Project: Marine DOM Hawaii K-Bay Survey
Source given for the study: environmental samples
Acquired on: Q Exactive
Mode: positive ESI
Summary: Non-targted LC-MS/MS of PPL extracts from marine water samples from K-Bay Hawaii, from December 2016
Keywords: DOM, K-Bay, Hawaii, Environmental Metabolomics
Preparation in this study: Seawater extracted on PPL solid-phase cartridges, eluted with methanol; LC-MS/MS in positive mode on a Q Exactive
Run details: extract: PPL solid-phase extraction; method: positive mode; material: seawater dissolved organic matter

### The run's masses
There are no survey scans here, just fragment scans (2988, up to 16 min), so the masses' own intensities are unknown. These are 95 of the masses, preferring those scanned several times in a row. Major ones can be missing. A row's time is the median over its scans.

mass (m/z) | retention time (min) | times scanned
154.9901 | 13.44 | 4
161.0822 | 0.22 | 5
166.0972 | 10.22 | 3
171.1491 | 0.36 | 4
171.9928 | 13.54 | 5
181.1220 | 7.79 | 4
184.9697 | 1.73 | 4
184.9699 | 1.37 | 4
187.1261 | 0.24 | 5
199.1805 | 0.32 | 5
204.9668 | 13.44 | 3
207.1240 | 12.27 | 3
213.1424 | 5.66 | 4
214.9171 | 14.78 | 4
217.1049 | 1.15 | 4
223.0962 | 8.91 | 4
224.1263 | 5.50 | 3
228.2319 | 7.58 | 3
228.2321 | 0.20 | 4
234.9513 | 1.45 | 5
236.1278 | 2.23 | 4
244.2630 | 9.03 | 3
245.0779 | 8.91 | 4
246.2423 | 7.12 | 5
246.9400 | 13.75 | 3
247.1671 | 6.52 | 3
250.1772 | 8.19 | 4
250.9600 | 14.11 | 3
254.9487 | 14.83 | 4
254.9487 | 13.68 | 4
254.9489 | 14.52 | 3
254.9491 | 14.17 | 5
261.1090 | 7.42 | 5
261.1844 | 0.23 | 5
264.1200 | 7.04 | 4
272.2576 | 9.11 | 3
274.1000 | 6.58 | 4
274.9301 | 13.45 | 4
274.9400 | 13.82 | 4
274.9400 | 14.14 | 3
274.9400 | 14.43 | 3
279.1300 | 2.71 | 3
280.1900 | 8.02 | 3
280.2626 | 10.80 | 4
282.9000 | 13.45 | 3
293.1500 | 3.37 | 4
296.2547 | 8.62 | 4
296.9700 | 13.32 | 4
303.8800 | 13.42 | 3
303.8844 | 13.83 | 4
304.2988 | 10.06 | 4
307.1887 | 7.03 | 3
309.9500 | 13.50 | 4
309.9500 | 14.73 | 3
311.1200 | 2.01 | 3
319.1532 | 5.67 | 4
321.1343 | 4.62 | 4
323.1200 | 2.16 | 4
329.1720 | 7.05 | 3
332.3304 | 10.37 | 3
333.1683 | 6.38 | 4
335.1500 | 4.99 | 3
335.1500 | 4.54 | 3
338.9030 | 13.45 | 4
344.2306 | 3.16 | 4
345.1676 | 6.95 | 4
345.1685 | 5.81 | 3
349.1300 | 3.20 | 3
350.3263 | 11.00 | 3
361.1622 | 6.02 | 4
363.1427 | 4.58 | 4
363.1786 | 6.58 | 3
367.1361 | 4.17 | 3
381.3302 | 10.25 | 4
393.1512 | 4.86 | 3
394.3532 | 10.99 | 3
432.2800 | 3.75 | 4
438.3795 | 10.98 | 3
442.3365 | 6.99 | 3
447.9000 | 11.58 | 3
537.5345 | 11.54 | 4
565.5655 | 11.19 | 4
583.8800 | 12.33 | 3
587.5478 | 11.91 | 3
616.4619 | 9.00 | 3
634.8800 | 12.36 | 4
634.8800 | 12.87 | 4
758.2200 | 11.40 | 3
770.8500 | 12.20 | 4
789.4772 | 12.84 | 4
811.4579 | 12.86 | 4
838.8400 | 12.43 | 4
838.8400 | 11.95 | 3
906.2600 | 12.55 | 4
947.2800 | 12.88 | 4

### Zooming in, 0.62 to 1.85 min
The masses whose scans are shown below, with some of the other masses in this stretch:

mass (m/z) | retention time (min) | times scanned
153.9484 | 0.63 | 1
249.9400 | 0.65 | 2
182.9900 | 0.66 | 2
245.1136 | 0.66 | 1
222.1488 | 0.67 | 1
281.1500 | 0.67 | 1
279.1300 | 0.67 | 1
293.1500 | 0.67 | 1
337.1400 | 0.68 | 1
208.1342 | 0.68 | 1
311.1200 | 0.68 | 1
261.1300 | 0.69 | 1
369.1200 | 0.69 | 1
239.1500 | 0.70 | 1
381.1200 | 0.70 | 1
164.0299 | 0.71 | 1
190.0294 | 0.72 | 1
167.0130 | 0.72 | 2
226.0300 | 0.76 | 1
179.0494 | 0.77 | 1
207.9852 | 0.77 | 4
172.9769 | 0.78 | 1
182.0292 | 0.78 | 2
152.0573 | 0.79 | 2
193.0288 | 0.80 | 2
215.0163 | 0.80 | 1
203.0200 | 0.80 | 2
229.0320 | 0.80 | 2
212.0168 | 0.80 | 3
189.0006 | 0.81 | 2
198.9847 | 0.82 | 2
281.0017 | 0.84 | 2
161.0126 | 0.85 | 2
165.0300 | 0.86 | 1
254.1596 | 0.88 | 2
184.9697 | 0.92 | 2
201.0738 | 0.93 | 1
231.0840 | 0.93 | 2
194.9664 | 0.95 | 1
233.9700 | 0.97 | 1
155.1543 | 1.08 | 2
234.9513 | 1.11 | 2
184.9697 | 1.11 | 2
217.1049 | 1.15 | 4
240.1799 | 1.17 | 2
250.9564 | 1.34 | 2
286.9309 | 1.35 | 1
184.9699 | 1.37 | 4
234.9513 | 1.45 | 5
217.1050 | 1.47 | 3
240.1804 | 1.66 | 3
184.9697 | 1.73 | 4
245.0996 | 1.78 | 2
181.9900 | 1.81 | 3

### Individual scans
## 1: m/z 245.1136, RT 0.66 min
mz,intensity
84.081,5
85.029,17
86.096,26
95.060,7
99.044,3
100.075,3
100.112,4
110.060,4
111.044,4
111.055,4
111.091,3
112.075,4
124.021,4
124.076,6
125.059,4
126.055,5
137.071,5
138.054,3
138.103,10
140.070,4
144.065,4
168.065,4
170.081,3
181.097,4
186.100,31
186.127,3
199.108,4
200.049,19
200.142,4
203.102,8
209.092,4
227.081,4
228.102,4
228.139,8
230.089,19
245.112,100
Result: [M+H]+ of C10H16N2O5; best candidate, uncertain: Palythine, COC1=C(N)CC(O)(CO)CC1=NCC(=O)O.
Peaks: 84.081 C5H10N+ (loss of C5H7NO5); 85.029 C4H5O2+ (loss of C6H12N2O3); 86.096 C5H12N+ (loss of C5H5NO5); 95.060 C5H7N2+ (loss of C5H10O5); 99.044 C5H7O2+ (loss of C5H10N2O3); 100.075 C5H10NO+ (loss of C5H7NO4); 100.112 C6H14N+ (loss of C4H3NO5); 110.060 C6H8NO+ (loss of C4H9NO4); 111.044 C6H7O2+ (loss of C4H10N2O3); 111.055 C5H7N2O+ (loss of C5H10O4); 111.091 C6H11N2+ (loss of C4H6O5); 112.075 C6H10NO+ (loss of C4H7NO4); 124.076 C7H10NO+ (loss of C3H7NO4); 125.059 C7H9O2+ (loss of C3H8N2O3); 126.055 C6H8NO2+ (loss of C4H9NO3); 137.071 C7H9N2O+ (loss of C3H8O4); 138.054 C7H8NO2+ (loss of C3H9NO3); 140.070 C7H10NO2+ (loss of C3H7NO3); 144.065 C6H10NO3+ (loss of C4H7NO2); 168.065 C8H10NO3+ (loss of C2H7NO2); 170.081 C8H12NO3+ (loss of C2H5NO2); 181.097 C9H13N2O2+ (loss of CH2O2 + H2O); 199.108 C9H15N2O3+ (loss of CH2O2); 203.102 C8H15N2O4+ (loss of C2H2O); 209.092 C10H13N2O3+ (loss of 2 H2O); 230.089 C9H14N2O5+•; 245.112 precursor
Possible structures for C10H16N2O5 [M+H]+ (probability): Palythine, COC1=C(N)CC(O)(CO)CC1=NCC(=O)O (0.62); not listed (0.38)

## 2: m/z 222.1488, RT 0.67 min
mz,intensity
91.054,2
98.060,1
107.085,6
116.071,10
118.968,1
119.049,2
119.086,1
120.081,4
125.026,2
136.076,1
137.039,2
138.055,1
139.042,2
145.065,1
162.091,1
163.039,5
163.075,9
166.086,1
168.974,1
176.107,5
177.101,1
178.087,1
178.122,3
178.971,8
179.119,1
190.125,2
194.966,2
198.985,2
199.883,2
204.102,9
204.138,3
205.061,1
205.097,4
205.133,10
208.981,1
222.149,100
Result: Ion formula probably C13H20NO2+. A better scan would help confirm this.

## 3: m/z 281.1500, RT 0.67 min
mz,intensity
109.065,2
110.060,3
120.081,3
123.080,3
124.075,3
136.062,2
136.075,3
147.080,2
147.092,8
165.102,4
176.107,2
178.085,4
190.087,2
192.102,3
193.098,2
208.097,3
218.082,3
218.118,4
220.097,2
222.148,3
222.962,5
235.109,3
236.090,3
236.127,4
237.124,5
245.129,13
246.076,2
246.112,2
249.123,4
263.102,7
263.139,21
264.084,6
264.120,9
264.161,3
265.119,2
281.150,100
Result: Ion formula probably C14H21N2O4+.
Peaks: 109.065 C7H9O+ (loss of C7H12N2O3); 110.060 C6H8NO+ (loss of C8H13NO3); 120.081 C8H10N+ (loss of C6H11NO4); 123.080 C8H11O+ (loss of C6H10N2O3); 124.075 C7H10NO+ (loss of C7H11NO3); 136.075 C8H10NO+ (loss of C6H11NO3); 147.080 C10H11O+ (loss of C4H10N2O3); 147.092 C9H11N2+ (loss of C5H10O4); 165.102 C9H13N2O+ (loss of C5H8O3); 176.107 C11H14NO+ (loss of C3H7NO3); 178.085 C10H12NO2+ (loss of C4H9NO2); 190.087 C11H12NO2+ (loss of C3H9NO2); 192.102 C11H14NO2+ (loss of C3H7NO2); 193.098 C10H13N2O2+ (loss of C4H8O2); 208.097 C11H14NO3+ (loss of C3H7NO); 218.082 C12H12NO3+; 218.118 C13H16NO2+ (loss of CH5NO2); 220.097 C12H14NO3+ (loss of C2H7NO); 222.148 C13H20NO2+ (loss of CHNO2); 235.109 C12H15N2O3+ (loss of C2H6O); 236.127 C13H18NO3+ (loss of CH3NO); 237.124 C12H17N2O3+ (loss of C2H4O); 245.129 C14H17N2O2+ (loss of 2 H2O); 246.112 C14H16NO3+ (loss of H2O + NH3); 249.123 C13H17N2O3+ (loss of CH4O); 263.139 C14H19N2O3+ (loss of H2O); 265.119 C13H17N2O4+ (loss of CH4); 281.150 precursor

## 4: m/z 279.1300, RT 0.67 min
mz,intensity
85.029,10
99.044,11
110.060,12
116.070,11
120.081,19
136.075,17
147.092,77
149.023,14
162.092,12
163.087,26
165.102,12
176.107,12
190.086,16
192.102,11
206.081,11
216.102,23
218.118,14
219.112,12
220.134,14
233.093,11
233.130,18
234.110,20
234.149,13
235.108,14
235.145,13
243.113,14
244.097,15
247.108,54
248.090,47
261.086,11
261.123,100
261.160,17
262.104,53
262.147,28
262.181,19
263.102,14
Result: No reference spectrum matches. No confident formula. Mass differences fit NH3 to 262.104. Fragments with one fitting formula: 165.102 C9H13N2O+, 120.081 C8H10N+, 116.070 C5H10NO2+, 110.060 C6H8NO+, 99.044 C5H7O2+, 85.029 C4H5O2+. Commonly read as 120.081 (phenylalanine immonium), though other structures fit.

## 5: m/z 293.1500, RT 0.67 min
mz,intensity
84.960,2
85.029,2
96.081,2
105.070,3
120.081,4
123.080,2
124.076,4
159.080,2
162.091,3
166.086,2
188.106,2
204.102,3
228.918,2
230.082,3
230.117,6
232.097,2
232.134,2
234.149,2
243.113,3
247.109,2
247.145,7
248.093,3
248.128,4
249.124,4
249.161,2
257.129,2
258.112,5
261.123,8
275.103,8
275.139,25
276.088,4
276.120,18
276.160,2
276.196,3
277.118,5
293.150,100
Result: Ion formula probably C15H21N2O4+.
Peaks: 85.029 C4H5O2+; 96.081 C6H10N+ (loss of C9H11NO4); 105.070 C8H9+ (loss of C7H12N2O4); 120.081 C8H10N+ (loss of C7H11NO4); 123.080 C8H11O+ (loss of C7H10N2O3); 124.076 C7H10NO+ (loss of C8H11NO3); 159.080 C11H11O+ (loss of C4H10N2O3); 162.091 C10H12NO+ (loss of C5H9NO3); 166.086 C9H12NO2+ (loss of C6H9NO2); 188.106 C12H14NO+ (loss of C3H7NO3); 204.102 C12H14NO2+ (loss of C3H7NO2); 230.117 C14H16NO2+ (loss of CH5NO2); 232.097 C13H14NO3+ (loss of C2H7NO); 232.134 C14H18NO2+ (loss of CH3NO2); 234.149 C14H20NO2+ (loss of CHNO2); 243.113 C14H15N2O2+; 247.109 C13H15N2O3+ (loss of C2H6O); 247.145 C14H19N2O2+ (loss of CH2O2); 248.093 C13H14NO4+ (loss of C2H7N); 248.128 C14H18NO3+ (loss of CH3NO); 249.124 C13H17N2O3+ (loss of C2H4O); 249.161 C14H21N2O2+ (loss of CO2); 257.129 C15H17N2O2+ (loss of 2 H2O); 258.112 C15H16NO3+ (loss of H2O + NH3); 261.123 C14H17N2O3+ (loss of CH4O); 275.139 C15H19N2O3+ (loss of H2O); 277.118 C14H17N2O4+ (loss of CH4); 293.150 precursor

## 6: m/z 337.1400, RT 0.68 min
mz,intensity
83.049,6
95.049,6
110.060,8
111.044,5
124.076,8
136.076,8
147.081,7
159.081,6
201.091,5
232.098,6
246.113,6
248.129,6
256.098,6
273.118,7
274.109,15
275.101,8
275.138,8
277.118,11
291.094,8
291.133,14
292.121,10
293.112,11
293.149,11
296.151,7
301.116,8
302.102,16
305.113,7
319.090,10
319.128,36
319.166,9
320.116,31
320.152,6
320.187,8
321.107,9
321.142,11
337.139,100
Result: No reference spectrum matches. No confident formula. Mass differences fit H2O + NH3 to 302.102. Fragments with one fitting formula: 124.076 C7H10NO+, 111.044 C6H7O2+, 110.060 C6H8NO+, 95.049 C6H7O+, 83.049 C5H7O+.

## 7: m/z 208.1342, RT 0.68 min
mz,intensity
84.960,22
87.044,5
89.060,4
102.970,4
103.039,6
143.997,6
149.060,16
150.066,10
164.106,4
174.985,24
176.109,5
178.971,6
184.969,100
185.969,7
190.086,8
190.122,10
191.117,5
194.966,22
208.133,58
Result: Ion formula probably C12H18NO2+. Some main peaks are unassigned, so the spectrum may be mixed.

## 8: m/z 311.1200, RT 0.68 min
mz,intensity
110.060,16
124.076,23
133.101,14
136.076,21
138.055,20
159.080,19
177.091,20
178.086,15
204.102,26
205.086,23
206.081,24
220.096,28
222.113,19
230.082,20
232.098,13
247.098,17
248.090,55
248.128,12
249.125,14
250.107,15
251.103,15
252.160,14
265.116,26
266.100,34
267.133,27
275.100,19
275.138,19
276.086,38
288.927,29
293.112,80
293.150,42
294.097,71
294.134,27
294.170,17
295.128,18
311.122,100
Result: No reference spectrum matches. No confident formula. Mass differences fit 2 H2O to 275.100, CH3NO to 266.100. Fragments with one fitting formula: 136.076 C8H10NO+, 133.101 C10H13+. Commonly read as 136.076 (tyrosine immonium), though other structures fit.

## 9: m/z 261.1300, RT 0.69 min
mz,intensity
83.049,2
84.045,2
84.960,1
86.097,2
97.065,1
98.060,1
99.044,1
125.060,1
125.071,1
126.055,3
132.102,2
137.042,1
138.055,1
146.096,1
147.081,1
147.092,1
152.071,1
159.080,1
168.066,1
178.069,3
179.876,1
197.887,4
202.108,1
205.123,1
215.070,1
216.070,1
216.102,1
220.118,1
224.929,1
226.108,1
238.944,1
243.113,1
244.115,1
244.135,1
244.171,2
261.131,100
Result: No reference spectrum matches. No confident formula. Fragments with one fitting formula: 97.065 C6H9O+, 83.049 C5H7O+.

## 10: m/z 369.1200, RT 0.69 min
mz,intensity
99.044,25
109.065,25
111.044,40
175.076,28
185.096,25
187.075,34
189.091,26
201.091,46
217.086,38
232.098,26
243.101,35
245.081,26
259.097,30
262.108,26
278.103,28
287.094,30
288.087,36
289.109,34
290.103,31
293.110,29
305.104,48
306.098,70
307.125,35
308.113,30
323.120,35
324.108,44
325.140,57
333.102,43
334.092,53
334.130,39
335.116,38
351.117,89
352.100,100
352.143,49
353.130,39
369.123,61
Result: Likely metal adduct ion.

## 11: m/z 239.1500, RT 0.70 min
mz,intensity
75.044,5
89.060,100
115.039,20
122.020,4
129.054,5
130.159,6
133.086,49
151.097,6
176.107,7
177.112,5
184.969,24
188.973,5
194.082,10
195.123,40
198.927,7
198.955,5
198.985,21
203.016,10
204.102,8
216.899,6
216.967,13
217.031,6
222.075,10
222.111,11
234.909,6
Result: [M+H]+ of C10H22O6, probably pentaethylene glycol, OCCOCCOCCOCCOCCO. A better scan would help confirm this.
Peaks: 75.044 C3H7O2+ (loss of C7H16O4); 89.060 C4H9O2+ (piece *CCOCCO); 115.039 C5H7O3+; 129.054 C6H9O3+; 133.086 C6H13O3+ (piece *CCOCCOCCO); 151.097 C6H15O4+ (piece *OCCOCCOCCO); 177.112 C8H17O4+ (piece *CCOCCOCCOCCO); 195.123 C8H19O5+ (loss of C2H4O)
Possible structures for C10H22O6 [M+H]+ (probability): pentaethylene glycol, OCCOCCOCCOCCOCCO (0.79); not listed (0.21)

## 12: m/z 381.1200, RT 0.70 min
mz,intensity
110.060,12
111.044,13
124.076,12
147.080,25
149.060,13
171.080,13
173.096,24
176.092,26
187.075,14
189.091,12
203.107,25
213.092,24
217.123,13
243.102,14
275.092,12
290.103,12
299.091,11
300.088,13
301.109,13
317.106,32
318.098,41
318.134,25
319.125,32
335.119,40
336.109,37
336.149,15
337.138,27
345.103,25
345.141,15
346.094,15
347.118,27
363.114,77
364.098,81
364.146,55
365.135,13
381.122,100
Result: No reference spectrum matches. No confident formula. Mass differences fit CH2O2 + H2O to 317.106. Fragments with one fitting formula: 124.076 C7H10NO+, 110.060 C6H8NO+.

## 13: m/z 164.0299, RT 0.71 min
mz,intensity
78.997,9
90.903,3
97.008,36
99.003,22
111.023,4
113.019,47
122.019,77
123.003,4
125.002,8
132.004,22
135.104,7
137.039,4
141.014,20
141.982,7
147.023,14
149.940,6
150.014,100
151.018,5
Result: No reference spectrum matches. No confident formula. Mass differences fit CH4O to 132.004, C2H2O to 122.019.

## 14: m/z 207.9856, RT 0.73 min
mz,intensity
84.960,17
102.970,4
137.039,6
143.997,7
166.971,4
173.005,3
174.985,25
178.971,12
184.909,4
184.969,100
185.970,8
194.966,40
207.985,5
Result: Likely inorganic or metal-containing ion.

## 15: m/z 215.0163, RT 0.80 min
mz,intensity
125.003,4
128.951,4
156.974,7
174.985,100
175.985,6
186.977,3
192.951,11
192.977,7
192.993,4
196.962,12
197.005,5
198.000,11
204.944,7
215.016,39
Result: Likely inorganic or metal-containing ion.

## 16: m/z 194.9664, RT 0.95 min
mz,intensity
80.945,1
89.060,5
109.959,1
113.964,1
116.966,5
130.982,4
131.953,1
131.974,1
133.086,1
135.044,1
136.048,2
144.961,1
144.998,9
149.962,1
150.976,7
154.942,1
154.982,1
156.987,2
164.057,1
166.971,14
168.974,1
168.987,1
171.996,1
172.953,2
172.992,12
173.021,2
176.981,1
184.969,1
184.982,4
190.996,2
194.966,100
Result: Likely inorganic or metal-containing ion.

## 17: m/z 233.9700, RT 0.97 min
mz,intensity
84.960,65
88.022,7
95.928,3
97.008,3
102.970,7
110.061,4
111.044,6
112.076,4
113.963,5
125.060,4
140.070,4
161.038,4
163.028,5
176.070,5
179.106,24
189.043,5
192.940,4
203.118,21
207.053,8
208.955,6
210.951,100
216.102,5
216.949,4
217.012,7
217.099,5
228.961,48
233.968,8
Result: Likely inorganic or metal-containing ion.

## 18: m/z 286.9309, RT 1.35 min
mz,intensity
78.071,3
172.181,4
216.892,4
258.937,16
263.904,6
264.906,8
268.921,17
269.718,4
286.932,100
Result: Likely inorganic or metal-containing ion.

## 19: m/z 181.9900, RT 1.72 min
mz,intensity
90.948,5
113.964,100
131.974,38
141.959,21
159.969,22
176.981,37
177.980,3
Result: Likely inorganic or metal-containing ion.

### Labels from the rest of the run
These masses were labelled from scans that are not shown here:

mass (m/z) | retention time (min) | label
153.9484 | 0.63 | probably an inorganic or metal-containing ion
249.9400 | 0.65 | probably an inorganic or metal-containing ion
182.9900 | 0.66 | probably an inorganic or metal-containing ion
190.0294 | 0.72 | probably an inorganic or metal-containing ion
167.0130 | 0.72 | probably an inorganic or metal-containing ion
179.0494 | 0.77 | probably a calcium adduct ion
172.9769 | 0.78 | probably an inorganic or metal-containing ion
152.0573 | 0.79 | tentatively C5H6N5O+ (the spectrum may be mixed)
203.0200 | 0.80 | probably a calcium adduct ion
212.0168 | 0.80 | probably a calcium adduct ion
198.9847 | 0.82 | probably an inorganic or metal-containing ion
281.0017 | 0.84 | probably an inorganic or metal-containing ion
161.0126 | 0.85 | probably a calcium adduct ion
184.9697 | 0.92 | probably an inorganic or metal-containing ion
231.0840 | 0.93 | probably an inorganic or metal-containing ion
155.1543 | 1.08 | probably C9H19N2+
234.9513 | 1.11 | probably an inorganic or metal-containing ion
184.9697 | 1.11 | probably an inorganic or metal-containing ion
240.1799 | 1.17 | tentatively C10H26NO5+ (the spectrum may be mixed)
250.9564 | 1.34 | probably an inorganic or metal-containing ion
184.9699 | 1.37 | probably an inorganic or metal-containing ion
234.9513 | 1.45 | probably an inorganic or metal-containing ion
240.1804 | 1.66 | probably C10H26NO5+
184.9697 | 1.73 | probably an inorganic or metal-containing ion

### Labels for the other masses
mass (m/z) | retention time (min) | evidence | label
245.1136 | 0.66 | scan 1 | tentatively Palythine, C10H16N2O5 [M+H]+
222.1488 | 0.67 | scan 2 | tentatively C13H20NO2+
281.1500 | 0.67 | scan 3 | tentatively C14H21N2O4+
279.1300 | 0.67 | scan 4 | no label
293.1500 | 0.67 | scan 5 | tentatively C15H21N2O4+
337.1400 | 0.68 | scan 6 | no label
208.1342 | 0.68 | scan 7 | tentatively C12H18NO2+ (the spectrum may be mixed)
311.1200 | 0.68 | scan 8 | no label
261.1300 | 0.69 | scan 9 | no label
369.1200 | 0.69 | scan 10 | probably a metal adduct ion
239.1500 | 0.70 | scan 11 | likely pentaethylene glycol, C10H22O6 [M+H]+, usually a lab contaminant
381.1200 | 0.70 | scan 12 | no label
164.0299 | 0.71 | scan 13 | no label
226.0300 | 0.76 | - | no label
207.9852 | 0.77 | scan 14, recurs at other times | probably an inorganic or metal-containing ion (perhaps background, or a peak's tail)
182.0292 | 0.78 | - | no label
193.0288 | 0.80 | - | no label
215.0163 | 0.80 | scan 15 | probably an inorganic or metal-containing ion
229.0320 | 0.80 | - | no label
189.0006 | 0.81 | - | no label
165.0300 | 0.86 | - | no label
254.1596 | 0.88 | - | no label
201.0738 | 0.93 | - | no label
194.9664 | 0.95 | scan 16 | probably an inorganic or metal-containing ion
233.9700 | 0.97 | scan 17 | probably an inorganic or metal-containing ion
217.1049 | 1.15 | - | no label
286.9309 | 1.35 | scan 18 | probably an inorganic or metal-containing ion
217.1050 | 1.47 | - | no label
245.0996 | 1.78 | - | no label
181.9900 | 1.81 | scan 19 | probably an inorganic or metal-containing ion